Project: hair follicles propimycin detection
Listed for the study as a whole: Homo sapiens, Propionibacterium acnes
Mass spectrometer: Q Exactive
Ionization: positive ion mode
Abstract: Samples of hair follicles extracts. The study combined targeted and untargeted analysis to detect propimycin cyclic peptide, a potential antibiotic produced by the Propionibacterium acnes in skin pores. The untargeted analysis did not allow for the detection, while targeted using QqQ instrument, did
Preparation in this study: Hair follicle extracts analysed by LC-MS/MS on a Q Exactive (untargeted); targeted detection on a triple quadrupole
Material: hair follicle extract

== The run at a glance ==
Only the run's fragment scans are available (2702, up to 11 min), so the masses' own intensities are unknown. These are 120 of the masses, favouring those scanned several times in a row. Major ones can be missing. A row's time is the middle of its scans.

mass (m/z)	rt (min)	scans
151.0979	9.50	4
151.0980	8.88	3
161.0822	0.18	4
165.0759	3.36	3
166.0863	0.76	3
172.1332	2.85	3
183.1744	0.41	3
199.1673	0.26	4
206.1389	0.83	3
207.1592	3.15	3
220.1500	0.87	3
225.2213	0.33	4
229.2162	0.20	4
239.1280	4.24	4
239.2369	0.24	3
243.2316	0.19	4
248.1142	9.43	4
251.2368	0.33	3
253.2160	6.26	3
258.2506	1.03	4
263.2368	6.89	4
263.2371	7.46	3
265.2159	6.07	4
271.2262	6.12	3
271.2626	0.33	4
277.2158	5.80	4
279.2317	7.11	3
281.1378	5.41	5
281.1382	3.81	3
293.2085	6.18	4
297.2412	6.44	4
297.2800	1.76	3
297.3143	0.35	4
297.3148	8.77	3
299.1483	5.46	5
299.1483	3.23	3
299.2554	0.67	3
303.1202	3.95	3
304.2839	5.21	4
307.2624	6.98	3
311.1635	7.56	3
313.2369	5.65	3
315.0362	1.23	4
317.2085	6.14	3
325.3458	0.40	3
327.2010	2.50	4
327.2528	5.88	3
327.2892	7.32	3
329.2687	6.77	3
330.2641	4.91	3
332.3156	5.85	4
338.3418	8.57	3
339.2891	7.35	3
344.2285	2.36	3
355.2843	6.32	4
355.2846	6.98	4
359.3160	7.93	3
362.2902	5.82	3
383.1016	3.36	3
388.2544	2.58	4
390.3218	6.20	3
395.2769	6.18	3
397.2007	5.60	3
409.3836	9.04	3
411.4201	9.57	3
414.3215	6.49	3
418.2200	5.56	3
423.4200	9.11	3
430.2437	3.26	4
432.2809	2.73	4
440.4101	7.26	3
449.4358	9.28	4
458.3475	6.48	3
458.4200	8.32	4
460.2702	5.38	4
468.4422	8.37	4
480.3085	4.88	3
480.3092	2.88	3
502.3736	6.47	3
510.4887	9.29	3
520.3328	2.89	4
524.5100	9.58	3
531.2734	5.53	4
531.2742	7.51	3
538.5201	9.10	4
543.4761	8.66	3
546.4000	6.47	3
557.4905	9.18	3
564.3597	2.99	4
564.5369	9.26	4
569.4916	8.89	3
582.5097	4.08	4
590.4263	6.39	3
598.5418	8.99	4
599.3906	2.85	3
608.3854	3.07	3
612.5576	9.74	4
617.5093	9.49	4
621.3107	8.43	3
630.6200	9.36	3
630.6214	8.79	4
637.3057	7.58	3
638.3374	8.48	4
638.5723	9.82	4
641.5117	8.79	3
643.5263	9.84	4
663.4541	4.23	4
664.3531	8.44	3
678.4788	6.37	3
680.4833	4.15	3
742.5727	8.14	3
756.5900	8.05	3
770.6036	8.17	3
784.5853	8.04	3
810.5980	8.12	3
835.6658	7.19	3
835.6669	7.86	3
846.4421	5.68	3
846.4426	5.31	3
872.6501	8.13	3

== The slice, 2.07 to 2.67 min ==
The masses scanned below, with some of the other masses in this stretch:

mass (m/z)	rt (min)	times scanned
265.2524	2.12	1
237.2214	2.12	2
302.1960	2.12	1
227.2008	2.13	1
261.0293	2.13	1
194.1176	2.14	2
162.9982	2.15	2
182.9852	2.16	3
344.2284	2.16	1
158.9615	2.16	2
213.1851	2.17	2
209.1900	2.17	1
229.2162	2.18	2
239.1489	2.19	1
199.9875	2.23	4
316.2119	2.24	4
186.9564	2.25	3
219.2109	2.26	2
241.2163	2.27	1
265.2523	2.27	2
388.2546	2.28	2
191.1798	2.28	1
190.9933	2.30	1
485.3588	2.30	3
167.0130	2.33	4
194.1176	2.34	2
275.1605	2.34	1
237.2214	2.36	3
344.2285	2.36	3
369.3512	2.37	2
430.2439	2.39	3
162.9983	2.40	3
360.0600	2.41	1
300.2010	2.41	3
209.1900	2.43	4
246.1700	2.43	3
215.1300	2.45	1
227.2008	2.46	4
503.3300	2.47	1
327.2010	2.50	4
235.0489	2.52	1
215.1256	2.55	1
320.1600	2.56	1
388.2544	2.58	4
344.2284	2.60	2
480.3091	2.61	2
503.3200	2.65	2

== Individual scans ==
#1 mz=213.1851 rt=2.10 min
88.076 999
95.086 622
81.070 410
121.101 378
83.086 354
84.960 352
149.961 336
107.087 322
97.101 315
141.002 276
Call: C13H25O2+; most likely C13H24O2 as [M+H]+. No structure assigned. Much of the strong signal is not assigned to this ion.

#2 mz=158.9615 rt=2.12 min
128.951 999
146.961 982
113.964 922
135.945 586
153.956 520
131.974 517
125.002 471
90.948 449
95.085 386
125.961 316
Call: Likely salt cluster ion.

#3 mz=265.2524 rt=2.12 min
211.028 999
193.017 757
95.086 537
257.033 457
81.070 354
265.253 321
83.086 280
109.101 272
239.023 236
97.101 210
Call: Ion formula C18H33O+; adduct and structure open.

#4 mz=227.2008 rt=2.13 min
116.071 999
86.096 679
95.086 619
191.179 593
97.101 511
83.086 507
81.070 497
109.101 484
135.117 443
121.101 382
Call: Precursor loses 2 H2O to 191.179. Low-mass fragments fit 109.101 C8H13+, 97.101 C7H13+, 95.086 C7H11+, 83.086 C6H11+, 81.070 C6H9+.

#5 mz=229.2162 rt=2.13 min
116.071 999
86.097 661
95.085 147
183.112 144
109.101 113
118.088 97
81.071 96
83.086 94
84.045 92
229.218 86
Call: Low-mass fragments fit 83.086 C6H11+.

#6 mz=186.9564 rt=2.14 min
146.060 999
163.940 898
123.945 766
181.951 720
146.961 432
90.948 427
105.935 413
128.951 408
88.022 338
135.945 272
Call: Likely inorganic or metal-containing ion.

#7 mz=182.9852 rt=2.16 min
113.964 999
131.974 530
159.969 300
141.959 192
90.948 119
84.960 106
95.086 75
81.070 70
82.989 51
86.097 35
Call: Likely inorganic or metal-containing ion.

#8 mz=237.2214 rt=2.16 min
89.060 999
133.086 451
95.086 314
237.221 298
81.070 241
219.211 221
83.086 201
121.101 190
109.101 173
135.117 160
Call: Ion formula probably C16H29O+.
Peak assignments:
  237.221: C16H29O+ precursor
  219.211: C16H27+ loss of H2O
  109.101: C8H13+
  95.086: C7H11+
  83.086: C6H11+
  81.070: C6H9+

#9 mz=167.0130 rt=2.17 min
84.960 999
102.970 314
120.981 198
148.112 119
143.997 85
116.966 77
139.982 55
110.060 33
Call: Likely inorganic or metal-containing ion.

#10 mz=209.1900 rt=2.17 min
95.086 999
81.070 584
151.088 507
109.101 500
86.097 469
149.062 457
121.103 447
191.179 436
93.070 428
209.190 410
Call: Precursor loses H2O to 191.179. Low-mass fragments fit 109.101 C8H13+, 95.086 C7H11+, 93.070 C7H9+, 81.070 C6H9+.

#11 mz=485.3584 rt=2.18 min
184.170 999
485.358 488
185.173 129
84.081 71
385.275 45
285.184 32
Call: Ion formula probably C26H49N2O6+.
Peak assignments:
  485.358: C26H49N2O6+ precursor
  385.275: C25H37O3+
  184.170: C11H22NO+
  84.081: C5H10N+
Possible structures for C26H48N2O6 [M+H]+ (probability):
  CC1(C)CC(O)CC(C)(C)N1CCOC(=O)CCC(=O)OCCN1C(C)(C)CC(O)CC1(C)C (in silico), p=0.16
  not listed, p=0.84

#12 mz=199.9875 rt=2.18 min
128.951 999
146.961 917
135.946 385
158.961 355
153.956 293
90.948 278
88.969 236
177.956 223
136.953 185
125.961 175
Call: Likely inorganic or metal-containing ion.

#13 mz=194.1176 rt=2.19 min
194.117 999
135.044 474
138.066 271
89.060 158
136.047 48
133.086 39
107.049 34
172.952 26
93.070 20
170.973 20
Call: Ion formula probably C11H16NO2+. A better scan would help confirm this.
Peak assignments:
  194.117: C11H16NO2+ precursor
  135.044: C8H7O2+ loss of C3H9N
  107.049: C7H7O+ loss of C4H9NO
  93.070: C7H9+

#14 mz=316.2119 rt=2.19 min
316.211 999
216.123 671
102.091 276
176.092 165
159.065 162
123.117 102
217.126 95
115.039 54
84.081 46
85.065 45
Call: Tentatively COC(=O)CCC(=O)OCCN1C(C)(C)CC(O)CC1(C)C (C16H29NO5, [M+H]+).
Peak assignments:
  316.211: C16H30NO5+ precursor
  216.123: C10H18NO4+
  176.092: C7H14NO4+
  159.065: C7H11O4+
  115.039: C5H7O3+
  102.091: C5H12NO+
  85.065: C5H9O+
  84.081: C5H10N+
Possible structures for C16H29NO5 [M+H]+ (probability):
  COC(=O)CCC(=O)OCCN1C(C)(C)CC(O)CC1(C)C, p=0.64
  C=C(CC(=O)OC)OOCCN1C(C)(C)CC(O)CC1(C)C, p=0.06
  COC(=O)CCC(=O)OCCN1C(C)(C)CCC(O)C1(C)C, p=0.03
  not listed, p=0.27

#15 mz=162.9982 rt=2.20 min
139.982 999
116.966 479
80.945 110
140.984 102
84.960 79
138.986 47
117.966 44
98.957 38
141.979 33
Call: Likely inorganic or metal-containing ion.

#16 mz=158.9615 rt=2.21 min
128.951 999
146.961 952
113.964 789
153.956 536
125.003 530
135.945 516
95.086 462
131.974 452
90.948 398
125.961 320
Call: Likely salt cluster ion.

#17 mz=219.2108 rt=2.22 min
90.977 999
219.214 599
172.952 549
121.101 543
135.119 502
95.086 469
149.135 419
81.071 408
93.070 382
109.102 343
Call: Ion formula C16H27+; adduct and structure open. This ion alone may not settle the call.

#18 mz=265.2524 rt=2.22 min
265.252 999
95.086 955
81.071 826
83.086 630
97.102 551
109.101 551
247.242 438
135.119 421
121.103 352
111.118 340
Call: Ion formula C18H33O+; adduct and structure open. A better scan would help confirm this.
Peak assignments:
  265.252: C18H33O+ precursor
  247.242: C18H31+ loss of H2O
  109.101: C8H13+
  97.102: C7H13+
  95.086: C7H11+
  83.086: C6H11+
  81.071: C6H9+

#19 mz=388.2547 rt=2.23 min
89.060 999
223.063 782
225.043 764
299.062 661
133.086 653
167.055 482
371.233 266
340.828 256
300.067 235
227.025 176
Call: Ion formula C16H38NO9+; adduct and structure open. A better scan would help confirm this. Much of the strong signal is not assigned to this ion.

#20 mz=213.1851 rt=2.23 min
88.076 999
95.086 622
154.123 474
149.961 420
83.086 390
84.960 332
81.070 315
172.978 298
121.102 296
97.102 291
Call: C13H25O2+; most likely C13H24O2 as [M+H]+. No structure assigned. Much of the strong signal is not assigned to this ion.

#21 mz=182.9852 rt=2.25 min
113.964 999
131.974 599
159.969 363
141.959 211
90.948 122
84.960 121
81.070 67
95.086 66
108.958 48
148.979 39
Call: Likely inorganic or metal-containing ion.

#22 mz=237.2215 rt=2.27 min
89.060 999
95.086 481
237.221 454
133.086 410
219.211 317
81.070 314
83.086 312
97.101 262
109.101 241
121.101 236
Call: Ion formula probably C16H29O+.
Peak assignments:
  237.221: C16H29O+ precursor
  219.211: C16H27+ loss of H2O
  109.101: C8H13+
  97.101: C7H13+
  95.086: C7H11+
  83.086: C6H11+
  81.070: C6H9+

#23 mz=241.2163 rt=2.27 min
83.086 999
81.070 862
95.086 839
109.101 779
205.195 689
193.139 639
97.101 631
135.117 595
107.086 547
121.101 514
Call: C15H29O2+; most likely C15H28O2 as [M+H]+. No structure assigned.
Peak assignments:
  205.195: C15H25+ loss of 2 H2O
  109.101: C8H13+
  107.086: C8H11+
  97.101: C7H13+
  95.086: C7H11+
  83.086: C6H11+
  81.070: C6H9+

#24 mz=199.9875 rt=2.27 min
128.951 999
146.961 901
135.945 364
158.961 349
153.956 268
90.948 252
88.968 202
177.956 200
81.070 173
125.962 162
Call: Likely inorganic or metal-containing ion.

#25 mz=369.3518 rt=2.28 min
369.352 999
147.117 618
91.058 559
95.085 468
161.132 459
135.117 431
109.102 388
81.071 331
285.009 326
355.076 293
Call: Ion formula C27H45+; adduct and structure open. A better scan would help confirm this.

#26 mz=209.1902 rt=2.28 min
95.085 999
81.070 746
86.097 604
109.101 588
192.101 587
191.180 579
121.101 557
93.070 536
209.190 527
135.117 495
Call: Precursor loses H2O to 191.180. Low-mass fragments fit 109.101 C8H13+, 95.085 C7H11+, 93.070 C7H9+, 81.070 C6H9+.

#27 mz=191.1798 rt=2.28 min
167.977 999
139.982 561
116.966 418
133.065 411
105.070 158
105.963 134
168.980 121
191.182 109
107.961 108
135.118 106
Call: Ion formula C14H23+; adduct and structure open. This ion alone may not settle the call. Much of the strong signal is not assigned to this ion.

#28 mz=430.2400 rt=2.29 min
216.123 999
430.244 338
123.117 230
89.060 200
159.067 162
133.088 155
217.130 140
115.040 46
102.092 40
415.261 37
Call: [M+H]+ of C21H35NO8, probably COC(=O)CCC(=O)OCCN1C(C)(C)CC(OC(=O)CCC(=O)OC)CC1(C)C. Likely class: Carboxylic acids and derivatives.
Peak assignments:
  430.244: C21H36NO8+ precursor
  216.123: C10H18NO4+
  159.067: C10H9NO+•
  115.040: C5H7O3+
  89.060: C4H9O2+
Possible structures for C21H35NO8 [M+H]+ (probability):
  COC(=O)CCC(=O)OCCN1C(C)(C)CC(OC(=O)CCC(=O)OC)CC1(C)C, p=0.76
  not listed, p=0.24

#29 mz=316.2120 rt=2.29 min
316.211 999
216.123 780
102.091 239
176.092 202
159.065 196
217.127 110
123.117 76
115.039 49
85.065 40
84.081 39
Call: Tentatively COC(=O)CCC(=O)OCCN1C(C)(C)CC(O)CC1(C)C (C16H29NO5, [M+H]+).
Peak assignments:
  316.211: C16H30NO5+ precursor
  216.123: C10H18NO4+
  176.092: C7H14NO4+
  159.065: C7H11O4+
  115.039: C5H7O3+
  102.091: C5H12NO+
  85.065: C5H9O+
  84.081: C5H10N+
Possible structures for C16H29NO5 [M+H]+ (probability):
  COC(=O)CCC(=O)OCCN1C(C)(C)CC(O)CC1(C)C, p=0.65
  C=C(CC(=O)OC)OOCCN1C(C)(C)CC(O)CC1(C)C, p=0.06
  COC(=O)CCC(=O)OCCN1C(C)(C)CCC(O)C1(C)C, p=0.03
  not listed, p=0.26

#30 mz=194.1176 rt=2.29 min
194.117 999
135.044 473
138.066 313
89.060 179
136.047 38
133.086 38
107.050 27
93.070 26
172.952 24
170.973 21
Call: Ion formula probably C11H16NO2+. A better scan would help confirm this.
Peak assignments:
  194.117: C11H16NO2+ precursor
  135.044: C8H7O2+ loss of C3H9N
  93.070: C7H9+

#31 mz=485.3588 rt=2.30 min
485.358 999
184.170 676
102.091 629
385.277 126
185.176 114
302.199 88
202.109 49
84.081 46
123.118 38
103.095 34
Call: C26H49N2O6+; most likely C26H48N2O6 as [M+H]+. No structure assigned. Likely class: Piperidines.
Peak assignments:
  485.358: C26H49N2O6+ precursor
  184.170: C11H22NO+
  102.091: C5H12NO+
  84.081: C5H10N+
Possible structures for C26H48N2O6 [M+H]+ (probability):
  CC1(C)CC(OC(=O)CCC(=O)OC2CC(C)(C)N(CCO)C(C)(C)C2)CC(C)(C)N1CCO, p=0.49
  CCON1C(C)(C)CC(OC(=O)CCC(=O)OC2CC(C)(C)N(OCC)C(C)(C)C2)CC1(C)C, p=0.05
  not listed, p=0.46

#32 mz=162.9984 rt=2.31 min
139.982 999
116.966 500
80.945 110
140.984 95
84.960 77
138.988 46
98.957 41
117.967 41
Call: Likely inorganic or metal-containing ion.

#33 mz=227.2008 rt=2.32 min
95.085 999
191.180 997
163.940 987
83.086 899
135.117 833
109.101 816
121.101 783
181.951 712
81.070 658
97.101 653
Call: Precursor loses 2 H2O to 191.180. Low-mass fragments fit 109.101 C8H13+, 97.101 C7H13+, 95.085 C7H11+, 83.086 C6H11+, 81.070 C6H9+.

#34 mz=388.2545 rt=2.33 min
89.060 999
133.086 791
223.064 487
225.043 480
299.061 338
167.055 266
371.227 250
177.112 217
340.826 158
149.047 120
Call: [M+NH4]+ of C16H34O9, probably Octaethylene glycol, OCCOCCOCCOCCOCCOCCOCCOCCO. Likely class: Organooxygen compounds.
Peak assignments:
  371.227: C16H35O9+ loss of NH3
  177.112: C8H17O4+
  167.055: C5H11O6+
  133.086: C6H13O3+
  89.060: C4H9O2+
Possible structures for C16H34O9 [M+NH4]+ (probability):
  Octaethylene glycol, OCCOCCOCCOCCOCCOCCOCCOCCO, p=0.75
  not listed, p=0.25

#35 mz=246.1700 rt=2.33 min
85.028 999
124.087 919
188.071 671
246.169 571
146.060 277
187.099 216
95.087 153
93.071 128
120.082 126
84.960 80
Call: Ion formula probably C12H24NO4+.

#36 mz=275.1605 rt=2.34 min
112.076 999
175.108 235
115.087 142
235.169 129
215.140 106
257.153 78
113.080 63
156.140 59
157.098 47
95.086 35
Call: C12H23N2O5+; most likely C12H22N2O5 as [M+H]+. No structure assigned.
Peak assignments:
  215.140: C10H19N2O3+ loss of C2H4O2
  175.108: C7H15N2O3+
  115.087: C5H11N2O+
  112.076: C6H10NO+
Possible structures for C12H22N2O5 [M+H]+ (probability):
  CC(=O)NCCCC(NC(=O)OC(C)(C)C)C(=O)O, p=0.14
  CC(=O)NC(CCCNC(=O)OC(C)(C)C)C(=O)O, p=0.04
  not listed, p=0.82

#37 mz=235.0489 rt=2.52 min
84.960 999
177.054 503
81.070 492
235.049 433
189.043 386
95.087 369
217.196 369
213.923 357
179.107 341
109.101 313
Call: Precursor loses CH2O2 to 189.043. Low-mass fragments fit 81.070 C6H9+.

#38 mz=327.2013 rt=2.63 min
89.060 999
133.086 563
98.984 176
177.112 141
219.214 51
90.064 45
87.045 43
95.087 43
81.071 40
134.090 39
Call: [M+H]+ of C14H30O8: heptaethylene glycol, OCCOCCOCCOCCOCCOCCOCCO. Likely class: Organooxygen compounds.
Peak assignments:
  177.112: C8H17O4+
  133.086: C6H13O3+
  89.060: C4H9O2+
  87.045: C4H7O2+
  81.071: C6H9+
Possible structures for C14H30O8 [M+H]+ (probability):
  heptaethylene glycol, OCCOCCOCCOCCOCCOCCOCCO, p=0.95
  not listed, p=0.05

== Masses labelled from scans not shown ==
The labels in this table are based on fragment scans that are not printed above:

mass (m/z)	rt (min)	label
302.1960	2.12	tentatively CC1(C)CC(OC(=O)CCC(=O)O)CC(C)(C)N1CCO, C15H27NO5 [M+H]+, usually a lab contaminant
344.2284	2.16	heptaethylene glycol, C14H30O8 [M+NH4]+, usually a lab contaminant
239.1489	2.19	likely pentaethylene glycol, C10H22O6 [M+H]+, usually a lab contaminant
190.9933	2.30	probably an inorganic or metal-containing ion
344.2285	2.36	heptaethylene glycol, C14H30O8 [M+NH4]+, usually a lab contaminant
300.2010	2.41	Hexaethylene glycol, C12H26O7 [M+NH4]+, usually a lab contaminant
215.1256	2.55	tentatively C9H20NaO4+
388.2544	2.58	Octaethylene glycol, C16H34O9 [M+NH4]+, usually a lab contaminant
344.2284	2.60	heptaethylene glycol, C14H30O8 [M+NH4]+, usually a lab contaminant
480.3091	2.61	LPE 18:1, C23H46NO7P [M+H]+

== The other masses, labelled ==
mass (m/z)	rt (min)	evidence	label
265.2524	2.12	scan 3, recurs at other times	probably C18H33O+ (perhaps background, or a peak's tail)
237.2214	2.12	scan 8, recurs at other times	tentatively C16H29O+ (perhaps background, or a peak's tail)
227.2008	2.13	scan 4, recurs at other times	unassigned (perhaps background, or a peak's tail)
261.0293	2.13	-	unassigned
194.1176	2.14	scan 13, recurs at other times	tentatively C11H16NO2+ (perhaps background, or a peak's tail)
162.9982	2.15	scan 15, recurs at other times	probably an inorganic or metal-containing ion (perhaps background, or a peak's tail)
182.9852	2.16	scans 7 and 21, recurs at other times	probably an inorganic or metal-containing ion (perhaps background, or a peak's tail)
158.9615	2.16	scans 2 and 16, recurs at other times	probably a salt cluster ion (perhaps background, or a peak's tail)
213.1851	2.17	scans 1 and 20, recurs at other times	probably C13H24O2 [M+H]+ (the spectrum may be mixed) (perhaps background, or a peak's tail)
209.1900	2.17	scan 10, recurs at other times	unassigned (perhaps background, or a peak's tail)
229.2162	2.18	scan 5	unassigned
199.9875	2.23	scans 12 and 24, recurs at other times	probably an inorganic or metal-containing ion (perhaps background, or a peak's tail)
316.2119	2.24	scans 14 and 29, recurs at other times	tentatively COC(=O)CCC(=O)OCCN1C(C)(C)CC(O)CC1(C)C, C16H29NO5 [M+H]+, usually a lab contaminant (perhaps background, or a peak's tail)
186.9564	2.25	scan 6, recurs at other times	probably an inorganic or metal-containing ion (perhaps background, or a peak's tail)
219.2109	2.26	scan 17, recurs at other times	probably C16H27+ (perhaps background, or a peak's tail)
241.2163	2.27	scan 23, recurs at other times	probably C15H28O2 [M+H]+ (perhaps background, or a peak's tail)
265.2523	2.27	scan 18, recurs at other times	probably C18H33O+ (perhaps background, or a peak's tail)
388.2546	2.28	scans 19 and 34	likely Octaethylene glycol, C16H34O9 [M+NH4]+, usually a lab contaminant
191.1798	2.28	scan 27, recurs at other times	probably C14H23+ (the spectrum may be mixed) (perhaps background, or a peak's tail)
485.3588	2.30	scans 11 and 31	probably C26H48N2O6 [M+H]+
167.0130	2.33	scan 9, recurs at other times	probably an inorganic or metal-containing ion (perhaps background, or a peak's tail)
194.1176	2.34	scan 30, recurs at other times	tentatively C11H16NO2+ (perhaps background, or a peak's tail)
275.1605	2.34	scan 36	probably C12H22N2O5 [M+H]+
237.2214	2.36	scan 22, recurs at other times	tentatively C16H29O+ (perhaps background, or a peak's tail)
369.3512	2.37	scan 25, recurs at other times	probably C27H45+ (perhaps background, or a peak's tail)
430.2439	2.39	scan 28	likely COC(=O)CCC(=O)OCCN1C(C)(C)CC(OC(=O)CCC(=O)OC)CC1(C)C, C21H35NO8 [M+H]+, usually a lab contaminant
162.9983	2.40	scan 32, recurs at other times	probably an inorganic or metal-containing ion (perhaps background, or a peak's tail)
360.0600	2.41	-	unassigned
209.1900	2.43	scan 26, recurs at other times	unassigned (perhaps background, or a peak's tail)
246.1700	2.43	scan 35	tentatively C12H24NO4+
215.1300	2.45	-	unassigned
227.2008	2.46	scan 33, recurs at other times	unassigned (perhaps background, or a peak's tail)
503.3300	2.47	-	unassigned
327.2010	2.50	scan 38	heptaethylene glycol, C14H30O8 [M+H]+, usually a lab contaminant
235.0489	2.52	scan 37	unassigned
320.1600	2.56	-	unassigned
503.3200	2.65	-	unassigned